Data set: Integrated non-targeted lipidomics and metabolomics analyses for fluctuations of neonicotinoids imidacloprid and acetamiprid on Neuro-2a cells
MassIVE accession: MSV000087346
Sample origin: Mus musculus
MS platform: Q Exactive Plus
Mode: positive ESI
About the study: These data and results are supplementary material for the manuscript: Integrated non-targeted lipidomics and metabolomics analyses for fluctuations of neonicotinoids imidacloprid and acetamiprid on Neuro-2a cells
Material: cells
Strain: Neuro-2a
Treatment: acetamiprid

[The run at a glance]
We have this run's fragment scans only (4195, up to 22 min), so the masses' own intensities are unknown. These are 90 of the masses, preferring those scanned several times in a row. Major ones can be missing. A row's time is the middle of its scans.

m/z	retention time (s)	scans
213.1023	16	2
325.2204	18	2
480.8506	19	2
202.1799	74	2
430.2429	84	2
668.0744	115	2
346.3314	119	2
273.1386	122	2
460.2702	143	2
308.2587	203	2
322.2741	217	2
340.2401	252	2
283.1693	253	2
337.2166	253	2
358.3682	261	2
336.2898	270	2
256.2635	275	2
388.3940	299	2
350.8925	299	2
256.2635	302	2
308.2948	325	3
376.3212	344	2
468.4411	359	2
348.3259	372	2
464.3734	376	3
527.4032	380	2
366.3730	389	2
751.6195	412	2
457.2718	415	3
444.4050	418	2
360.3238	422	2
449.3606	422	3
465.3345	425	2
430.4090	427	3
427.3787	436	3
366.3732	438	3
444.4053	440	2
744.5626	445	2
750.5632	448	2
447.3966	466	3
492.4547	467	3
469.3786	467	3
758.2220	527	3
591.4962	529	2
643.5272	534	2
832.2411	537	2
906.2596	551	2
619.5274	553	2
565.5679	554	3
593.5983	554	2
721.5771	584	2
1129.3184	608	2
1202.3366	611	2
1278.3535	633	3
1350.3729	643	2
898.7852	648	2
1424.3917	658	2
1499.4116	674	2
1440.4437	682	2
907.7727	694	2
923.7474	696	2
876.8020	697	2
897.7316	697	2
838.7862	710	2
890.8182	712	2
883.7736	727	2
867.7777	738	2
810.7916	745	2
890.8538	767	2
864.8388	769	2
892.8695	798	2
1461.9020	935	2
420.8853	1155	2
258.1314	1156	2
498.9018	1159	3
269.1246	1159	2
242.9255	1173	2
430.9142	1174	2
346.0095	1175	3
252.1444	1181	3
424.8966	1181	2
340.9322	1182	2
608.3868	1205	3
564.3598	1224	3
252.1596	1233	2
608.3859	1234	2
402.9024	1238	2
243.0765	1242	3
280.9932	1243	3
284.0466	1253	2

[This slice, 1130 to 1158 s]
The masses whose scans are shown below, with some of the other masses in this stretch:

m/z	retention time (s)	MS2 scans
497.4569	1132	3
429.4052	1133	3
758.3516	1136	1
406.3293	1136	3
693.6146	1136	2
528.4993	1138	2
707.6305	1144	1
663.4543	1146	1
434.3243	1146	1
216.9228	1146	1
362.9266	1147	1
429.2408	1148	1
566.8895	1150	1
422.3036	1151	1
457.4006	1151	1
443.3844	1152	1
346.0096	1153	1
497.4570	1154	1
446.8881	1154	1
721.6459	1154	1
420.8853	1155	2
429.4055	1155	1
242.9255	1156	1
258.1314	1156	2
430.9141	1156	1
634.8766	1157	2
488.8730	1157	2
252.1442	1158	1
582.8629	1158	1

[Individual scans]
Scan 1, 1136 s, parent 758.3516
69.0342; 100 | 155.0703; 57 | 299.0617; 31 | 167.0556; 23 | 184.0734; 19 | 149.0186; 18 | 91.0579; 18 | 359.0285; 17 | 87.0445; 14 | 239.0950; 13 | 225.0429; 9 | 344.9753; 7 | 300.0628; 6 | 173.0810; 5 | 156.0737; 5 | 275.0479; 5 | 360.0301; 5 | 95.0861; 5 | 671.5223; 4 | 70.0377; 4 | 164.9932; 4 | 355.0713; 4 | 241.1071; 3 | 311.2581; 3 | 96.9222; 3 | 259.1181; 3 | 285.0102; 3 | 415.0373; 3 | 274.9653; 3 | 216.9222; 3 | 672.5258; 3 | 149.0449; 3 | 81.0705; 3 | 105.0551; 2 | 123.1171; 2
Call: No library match. Formula: undetermined. Fragments with one fitting formula: 155.0703 C8H11O3+, 87.0445 C4H7O2+, 69.0342 C4H5O+.

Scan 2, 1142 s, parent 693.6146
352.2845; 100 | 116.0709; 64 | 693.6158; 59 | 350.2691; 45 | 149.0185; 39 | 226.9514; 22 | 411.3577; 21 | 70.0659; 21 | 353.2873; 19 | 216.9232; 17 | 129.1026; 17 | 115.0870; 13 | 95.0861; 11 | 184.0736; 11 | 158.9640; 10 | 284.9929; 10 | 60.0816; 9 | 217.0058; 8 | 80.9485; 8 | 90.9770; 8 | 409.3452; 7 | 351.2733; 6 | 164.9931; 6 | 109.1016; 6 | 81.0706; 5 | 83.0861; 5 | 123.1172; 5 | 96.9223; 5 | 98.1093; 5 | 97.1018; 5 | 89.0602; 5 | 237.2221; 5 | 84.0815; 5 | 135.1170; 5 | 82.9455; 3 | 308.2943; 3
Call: Best ion formula, uncertain: C42H81N2O5+. The call may need more than this one scan. Estimated probability 0.60.
Candidates for C42H80N2O5 [M+H]+, with the chance of each:
CCCCCCCCC=CCCCCCCCC(=O)OC(CCCCCCCCCC)CCCCCCCC(=O)NC(CCCN)C(=O)O (0.08)
CCCCCCCCC=CCCCCCCCC(=O)OC(CCCCCCCCCCCCCCCC)CC(=O)NC(CCCN)C(=O)O (in silico) (0.04)
other (0.88)
Annotated peaks:
60.0816 C3H10N+
70.0659 C4H8N+
81.0706 C6H9+
83.0861 C6H11+
84.0815 C5H10N+
95.0861 C7H11+
97.1018 C7H13+
109.1016 C8H13+
115.0870 C5H11N2O+
116.0709 C5H10NO2+
129.1026 C6H13N2O+
135.1170 C10H15+
237.2221 C16H29O+
350.2691 C21H36NO3+
352.2845 C21H38NO3+
693.6158 C42H81N2O5+ (precursor)

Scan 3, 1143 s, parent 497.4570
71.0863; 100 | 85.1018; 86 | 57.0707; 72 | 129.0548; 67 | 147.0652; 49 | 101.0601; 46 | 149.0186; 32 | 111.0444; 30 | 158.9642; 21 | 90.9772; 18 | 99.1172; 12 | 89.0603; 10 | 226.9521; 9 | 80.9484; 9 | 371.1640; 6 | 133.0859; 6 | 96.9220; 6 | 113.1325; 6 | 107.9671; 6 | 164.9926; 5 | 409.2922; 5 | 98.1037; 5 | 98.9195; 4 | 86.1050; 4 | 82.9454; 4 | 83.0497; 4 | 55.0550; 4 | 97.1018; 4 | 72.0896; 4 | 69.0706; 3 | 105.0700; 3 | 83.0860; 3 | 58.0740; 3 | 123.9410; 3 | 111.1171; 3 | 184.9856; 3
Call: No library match. Formula: undetermined. Fragments with one fitting formula: 133.0859 C6H13O3+, 129.0548 C6H9O3+, 113.1325 C8H17+, 111.0444 C6H7O2+, 101.0601 C5H9O2+, 99.1172 C7H15+, 89.0603 C4H9O2+, 85.1018 C6H13+, 71.0863 C5H11+.

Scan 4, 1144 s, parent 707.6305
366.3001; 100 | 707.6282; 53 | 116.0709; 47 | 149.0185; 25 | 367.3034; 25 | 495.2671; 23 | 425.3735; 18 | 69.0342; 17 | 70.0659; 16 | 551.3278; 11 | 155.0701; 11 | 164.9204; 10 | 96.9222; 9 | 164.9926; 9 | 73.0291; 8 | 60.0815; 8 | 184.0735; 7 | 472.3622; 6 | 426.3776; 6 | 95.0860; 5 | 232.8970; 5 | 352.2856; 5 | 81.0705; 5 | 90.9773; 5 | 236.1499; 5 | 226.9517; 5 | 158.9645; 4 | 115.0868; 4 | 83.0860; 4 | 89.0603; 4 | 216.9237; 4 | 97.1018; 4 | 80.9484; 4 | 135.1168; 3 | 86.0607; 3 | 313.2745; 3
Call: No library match. Candidate ion formulas, none certain: C43H83N2O5+, score 0.19. Fragments with one fitting formula: 116.0709 C5H10NO2+, 95.0860 C7H11+, 81.0705 C6H9+, 73.0291 C3H5O2+, 70.0659 C4H8N+, 69.0342 C4H5O+.

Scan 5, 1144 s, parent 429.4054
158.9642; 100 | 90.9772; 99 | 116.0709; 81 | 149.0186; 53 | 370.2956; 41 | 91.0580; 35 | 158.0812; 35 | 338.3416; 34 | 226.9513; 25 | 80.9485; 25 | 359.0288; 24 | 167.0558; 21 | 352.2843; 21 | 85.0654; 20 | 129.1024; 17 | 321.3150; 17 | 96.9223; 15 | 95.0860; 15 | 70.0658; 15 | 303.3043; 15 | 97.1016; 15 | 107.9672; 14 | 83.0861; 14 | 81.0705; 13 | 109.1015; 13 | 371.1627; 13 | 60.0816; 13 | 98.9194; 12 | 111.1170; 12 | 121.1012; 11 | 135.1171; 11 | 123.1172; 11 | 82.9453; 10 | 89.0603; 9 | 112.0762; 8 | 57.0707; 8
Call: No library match. Formula: undetermined. Fragments with one fitting formula: 158.0812 C7H12NO3+, 135.1171 C10H15+, 129.1024 C6H13N2O+, 121.1012 C9H13+, 116.0709 C5H10NO2+, 112.0762 C6H10NO+, 111.1170 C8H15+, 109.1015 C8H13+, 97.1016 C7H13+, 95.0860 C7H11+, 89.0603 C4H9O2+, 85.0654 C5H9O+, 83.0861 C6H11+, 81.0705 C6H9+, 70.0658 C4H8N+.

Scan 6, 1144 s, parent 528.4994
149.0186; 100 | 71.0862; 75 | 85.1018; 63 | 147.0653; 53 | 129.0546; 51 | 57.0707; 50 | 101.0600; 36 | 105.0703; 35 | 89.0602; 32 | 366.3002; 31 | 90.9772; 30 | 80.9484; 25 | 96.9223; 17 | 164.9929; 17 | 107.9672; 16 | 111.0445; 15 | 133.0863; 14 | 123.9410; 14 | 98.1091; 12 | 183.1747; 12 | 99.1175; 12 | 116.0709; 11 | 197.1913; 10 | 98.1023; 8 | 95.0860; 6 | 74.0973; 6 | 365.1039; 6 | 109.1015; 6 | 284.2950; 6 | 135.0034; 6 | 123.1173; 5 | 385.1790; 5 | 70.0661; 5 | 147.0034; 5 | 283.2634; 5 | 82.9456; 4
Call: Best ion formula, uncertain: C32H66NO4+. Another ion of the same compound would help confirm this. Estimated probability 0.64.
Annotated peaks:
57.0707 C4H9+
71.0862 C5H11+
85.1018 C6H13+
95.0860 C7H11+
99.1175 C7H15+
101.0600 C5H9O2+
105.0703 C8H9+
109.1015 C8H13+
111.0445 C6H7O2+
129.0546 C6H9O3+
147.0653 C6H11O4+
183.1747 C12H23O+
197.1913 C13H25O+
283.2634 C18H35O2+
284.2950 C18H38NO+

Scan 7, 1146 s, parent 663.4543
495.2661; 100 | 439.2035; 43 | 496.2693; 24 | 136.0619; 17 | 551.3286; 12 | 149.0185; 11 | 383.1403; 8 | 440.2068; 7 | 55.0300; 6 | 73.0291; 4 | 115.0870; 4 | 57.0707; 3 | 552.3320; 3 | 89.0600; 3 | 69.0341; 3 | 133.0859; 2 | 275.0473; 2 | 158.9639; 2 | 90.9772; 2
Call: Likely Tris(2,4-di-tert-butylphenyl)phosphate, CC(C)(C)c1ccc(OP(=O)(Oc2ccc(C(C)(C)C)cc2C(C)(C)C)Oc2ccc(C(C)(C)C)cc2C(C)(C)C)c(C(C)(C)C)c1 (C42H63O4P, [M+H]+). Estimated probability 0.78.
Candidates for C42H63O4P [M+H]+, with the chance of each:
Tris(2,4-di-tert-butylphenyl)phosphate, CC(C)(C)c1ccc(OP(=O)(Oc2ccc(C(C)(C)C)cc2C(C)(C)C)Oc2ccc(C(C)(C)C)cc2C(C)(C)C)c(C(C)(C)C)c1 (0.78)
other (0.22)
Annotated peaks:
439.2035 C26H32O4P+
495.2661 C30H40O4P+ loss of C12H24
551.3286 C34H48O4P+ loss of C8H16

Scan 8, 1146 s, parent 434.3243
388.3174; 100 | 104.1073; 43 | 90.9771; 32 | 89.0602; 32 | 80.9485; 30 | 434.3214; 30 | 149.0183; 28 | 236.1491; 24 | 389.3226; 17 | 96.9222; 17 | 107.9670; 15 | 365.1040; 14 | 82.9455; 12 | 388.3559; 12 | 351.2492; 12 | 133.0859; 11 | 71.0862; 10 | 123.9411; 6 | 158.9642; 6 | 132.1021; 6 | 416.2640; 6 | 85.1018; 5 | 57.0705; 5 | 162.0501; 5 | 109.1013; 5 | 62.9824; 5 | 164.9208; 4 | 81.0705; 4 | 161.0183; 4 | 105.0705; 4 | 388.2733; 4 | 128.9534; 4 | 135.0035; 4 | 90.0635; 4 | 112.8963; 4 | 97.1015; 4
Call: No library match. Formula: undetermined. Fragments with one fitting formula: 133.0859 C6H13O3+, 132.1021 C6H14NO2+, 104.1073 C5H14NO+, 89.0602 C4H9O2+, 85.1018 C6H13+, 71.0862 C5H11+.

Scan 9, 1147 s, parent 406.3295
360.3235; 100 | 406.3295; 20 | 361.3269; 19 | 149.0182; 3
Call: C23H45NNaO3+; most likely C23H45NO3 as [M+Na]+. No structure assigned. Estimated probability 0.72.
Candidates for C23H45NO3 [M+Na]+, with the chance of each:
Serinolamide A, CCCCCCCCCCCCCC=CCCC(=O)N(C)C(CO)COC (0.26)
other (0.74)
Annotated peaks:
360.3235 C22H43NNaO+ loss of CH2O2
406.3295 C23H45NNaO3+ (precursor)

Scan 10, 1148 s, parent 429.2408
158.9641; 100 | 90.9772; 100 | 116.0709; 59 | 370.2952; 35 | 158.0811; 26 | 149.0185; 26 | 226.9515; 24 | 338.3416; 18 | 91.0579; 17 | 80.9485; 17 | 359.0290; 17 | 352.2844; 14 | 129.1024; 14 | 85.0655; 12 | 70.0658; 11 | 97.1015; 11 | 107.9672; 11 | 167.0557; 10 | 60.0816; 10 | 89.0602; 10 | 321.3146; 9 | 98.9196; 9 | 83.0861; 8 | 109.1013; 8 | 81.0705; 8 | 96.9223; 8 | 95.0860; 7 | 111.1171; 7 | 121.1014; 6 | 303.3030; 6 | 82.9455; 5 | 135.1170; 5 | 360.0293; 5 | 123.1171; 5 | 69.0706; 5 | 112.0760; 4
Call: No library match. Formula: undetermined. Fragments with one fitting formula: 135.1170 C10H15+, 129.1024 C6H13N2O+, 121.1014 C9H13+, 116.0709 C5H10NO2+, 111.1171 C8H15+, 109.1013 C8H13+, 97.1015 C7H13+, 95.0860 C7H11+, 89.0602 C4H9O2+, 85.0655 C5H9O+, 83.0861 C6H11+, 81.0705 C6H9+, 70.0658 C4H8N+.

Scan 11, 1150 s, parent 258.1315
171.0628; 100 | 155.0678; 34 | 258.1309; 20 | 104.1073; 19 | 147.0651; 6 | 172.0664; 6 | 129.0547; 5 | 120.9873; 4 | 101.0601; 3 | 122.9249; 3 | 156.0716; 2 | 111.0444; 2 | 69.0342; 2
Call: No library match. Formula: undetermined. Fragments with one fitting formula: 104.1073 C5H14NO+.

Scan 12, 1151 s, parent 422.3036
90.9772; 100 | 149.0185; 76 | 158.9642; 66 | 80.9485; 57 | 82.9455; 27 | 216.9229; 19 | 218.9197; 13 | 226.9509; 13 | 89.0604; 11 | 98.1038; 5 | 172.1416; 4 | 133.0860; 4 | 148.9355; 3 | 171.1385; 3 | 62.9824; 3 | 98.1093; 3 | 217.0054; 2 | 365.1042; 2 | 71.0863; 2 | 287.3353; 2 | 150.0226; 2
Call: Best ion formula, uncertain: C23H45KNO3+. Another ion of the same compound would help confirm this. Much of the strong signal is not assigned to this ion.

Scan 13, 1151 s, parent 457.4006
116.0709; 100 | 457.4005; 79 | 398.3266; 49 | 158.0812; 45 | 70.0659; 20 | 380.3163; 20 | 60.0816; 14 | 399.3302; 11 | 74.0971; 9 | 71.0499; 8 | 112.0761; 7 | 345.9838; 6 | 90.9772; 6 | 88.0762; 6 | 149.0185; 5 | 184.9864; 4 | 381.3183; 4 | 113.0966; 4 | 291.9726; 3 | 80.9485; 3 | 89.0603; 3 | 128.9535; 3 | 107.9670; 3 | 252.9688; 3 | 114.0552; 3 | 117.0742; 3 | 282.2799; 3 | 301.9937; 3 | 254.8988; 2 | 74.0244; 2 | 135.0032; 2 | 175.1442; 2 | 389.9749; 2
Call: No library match. Candidate ion formulas, none certain: C26H53N2O4+, score 0.32. Fragments with one fitting formula: 158.0812 C7H12NO3+, 116.0709 C5H10NO2+, 112.0761 C6H10NO+, 88.0762 C4H10NO+, 74.0971 C4H12N+, 71.0499 C4H7O+, 70.0659 C4H8N+.

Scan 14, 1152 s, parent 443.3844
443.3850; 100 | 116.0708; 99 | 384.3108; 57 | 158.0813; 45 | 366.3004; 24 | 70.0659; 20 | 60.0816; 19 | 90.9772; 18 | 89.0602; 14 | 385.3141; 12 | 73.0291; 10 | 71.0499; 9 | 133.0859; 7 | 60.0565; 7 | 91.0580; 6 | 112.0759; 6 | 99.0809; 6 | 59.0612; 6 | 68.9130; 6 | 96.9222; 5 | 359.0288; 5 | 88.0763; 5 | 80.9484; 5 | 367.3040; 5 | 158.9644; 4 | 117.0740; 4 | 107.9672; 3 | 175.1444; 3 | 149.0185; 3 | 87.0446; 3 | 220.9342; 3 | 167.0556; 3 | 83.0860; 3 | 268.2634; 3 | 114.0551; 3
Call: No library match. Candidate ion formulas, none certain: C25H51N2O4+, score 0.77. Top candidate: [M+H]+ of C25H50N2O4. Under C25H51N2O4+: fragments: 384.3108 C22H42NO4+, 366.3004 C22H40NO3+, 158.0813 C7H12NO3+, 116.0708 C5H10NO2+, 112.0759 C6H10NO+, 99.0809 C6H11O+, 88.0763 C4H10NO+, 73.0291 C3H5O2+, 71.0499 C4H7O+, 70.0659 C4H8N+, 60.0816 C3H10N+, 59.0612 C2H7N2+.

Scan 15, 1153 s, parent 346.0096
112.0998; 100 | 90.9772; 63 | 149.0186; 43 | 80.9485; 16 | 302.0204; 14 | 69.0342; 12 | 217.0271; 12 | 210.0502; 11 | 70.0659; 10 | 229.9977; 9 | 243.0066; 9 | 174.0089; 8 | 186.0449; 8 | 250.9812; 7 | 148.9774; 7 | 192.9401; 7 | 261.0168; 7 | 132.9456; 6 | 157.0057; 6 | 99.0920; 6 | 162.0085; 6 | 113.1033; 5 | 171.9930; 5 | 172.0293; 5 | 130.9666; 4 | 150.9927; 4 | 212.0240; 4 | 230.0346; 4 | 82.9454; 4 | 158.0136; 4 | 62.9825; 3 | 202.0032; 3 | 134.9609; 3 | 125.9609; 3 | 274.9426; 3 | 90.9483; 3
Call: Probably not a sample metabolite as such: iron adduct ion, FeC10H14N2O8+. A better scan would help confirm this. Estimated probability 0.69.

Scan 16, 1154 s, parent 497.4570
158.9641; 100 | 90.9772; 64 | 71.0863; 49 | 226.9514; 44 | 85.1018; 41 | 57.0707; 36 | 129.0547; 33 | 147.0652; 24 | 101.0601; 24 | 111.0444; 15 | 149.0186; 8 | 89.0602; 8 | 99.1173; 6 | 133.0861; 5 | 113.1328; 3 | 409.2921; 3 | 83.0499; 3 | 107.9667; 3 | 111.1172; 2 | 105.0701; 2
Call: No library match. Formula: undetermined. Fragments with one fitting formula: 129.0547 C6H9O3+, 111.0444 C6H7O2+, 101.0601 C5H9O2+, 99.1173 C7H15+, 89.0602 C4H9O2+, 85.1018 C6H13+, 71.0863 C5H11+.

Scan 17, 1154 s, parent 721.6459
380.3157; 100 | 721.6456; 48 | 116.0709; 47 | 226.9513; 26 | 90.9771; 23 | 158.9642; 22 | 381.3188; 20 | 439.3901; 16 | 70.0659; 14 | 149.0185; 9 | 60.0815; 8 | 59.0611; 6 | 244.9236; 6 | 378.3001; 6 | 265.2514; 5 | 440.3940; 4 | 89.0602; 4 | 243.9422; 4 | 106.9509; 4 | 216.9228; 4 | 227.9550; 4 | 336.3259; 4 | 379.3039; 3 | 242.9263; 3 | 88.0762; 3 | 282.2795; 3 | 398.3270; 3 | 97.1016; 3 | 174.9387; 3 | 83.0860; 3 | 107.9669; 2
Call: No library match. Formula: undetermined. Fragments with one fitting formula: 116.0709 C5H10NO2+, 70.0659 C4H8N+, 60.0815 C3H10N+, 59.0611 C2H7N2+.

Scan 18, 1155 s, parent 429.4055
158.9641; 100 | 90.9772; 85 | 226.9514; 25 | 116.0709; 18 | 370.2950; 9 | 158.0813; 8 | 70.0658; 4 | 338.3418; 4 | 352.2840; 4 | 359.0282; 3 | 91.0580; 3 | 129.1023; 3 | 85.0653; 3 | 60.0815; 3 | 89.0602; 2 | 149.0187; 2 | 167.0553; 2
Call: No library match. Formula: undetermined. Fragments with one fitting formula: 158.0813 C7H12NO3+, 116.0709 C5H10NO2+.

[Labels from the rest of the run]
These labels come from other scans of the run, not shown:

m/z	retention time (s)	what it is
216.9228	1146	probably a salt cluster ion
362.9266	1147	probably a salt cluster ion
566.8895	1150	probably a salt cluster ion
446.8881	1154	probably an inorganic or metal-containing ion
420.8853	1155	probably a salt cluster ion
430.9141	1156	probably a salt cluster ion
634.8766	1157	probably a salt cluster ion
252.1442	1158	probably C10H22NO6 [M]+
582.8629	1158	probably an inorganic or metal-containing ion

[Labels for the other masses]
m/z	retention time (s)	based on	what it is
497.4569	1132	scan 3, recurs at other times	not assigned (perhaps background, or a peak's tail)
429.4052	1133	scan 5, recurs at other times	not assigned (perhaps background, or a peak's tail)
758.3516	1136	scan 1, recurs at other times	not assigned (perhaps background, or a peak's tail)
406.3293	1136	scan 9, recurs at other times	probably C23H45NO3 [M+Na]+ (perhaps background, or a peak's tail)
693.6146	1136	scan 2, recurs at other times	tentatively C42H81N2O5+ (perhaps background, or a peak's tail)
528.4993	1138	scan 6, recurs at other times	tentatively C32H66NO4+ (perhaps background, or a peak's tail)
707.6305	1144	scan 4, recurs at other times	not assigned (perhaps background, or a peak's tail)
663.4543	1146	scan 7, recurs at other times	likely Tris(2,4-di-tert-butylphenyl)phosphate, C42H63O4P [M+H]+, usually a lab contaminant (perhaps background, or a peak's tail)
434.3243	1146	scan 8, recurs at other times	not assigned (perhaps background, or a peak's tail)
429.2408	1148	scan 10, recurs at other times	not assigned (perhaps background, or a peak's tail)
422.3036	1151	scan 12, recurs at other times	tentatively C23H45KNO3+ (the spectrum may be mixed) (perhaps background, or a peak's tail)
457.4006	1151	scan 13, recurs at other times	not assigned (perhaps background, or a peak's tail)
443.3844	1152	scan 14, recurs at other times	not assigned (perhaps background, or a peak's tail)
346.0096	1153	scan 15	probably an iron adduct ion
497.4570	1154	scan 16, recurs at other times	not assigned (perhaps background, or a peak's tail)
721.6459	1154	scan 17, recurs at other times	not assigned (perhaps background, or a peak's tail)
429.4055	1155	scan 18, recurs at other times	not assigned (perhaps background, or a peak's tail)
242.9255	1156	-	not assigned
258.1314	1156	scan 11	not assigned
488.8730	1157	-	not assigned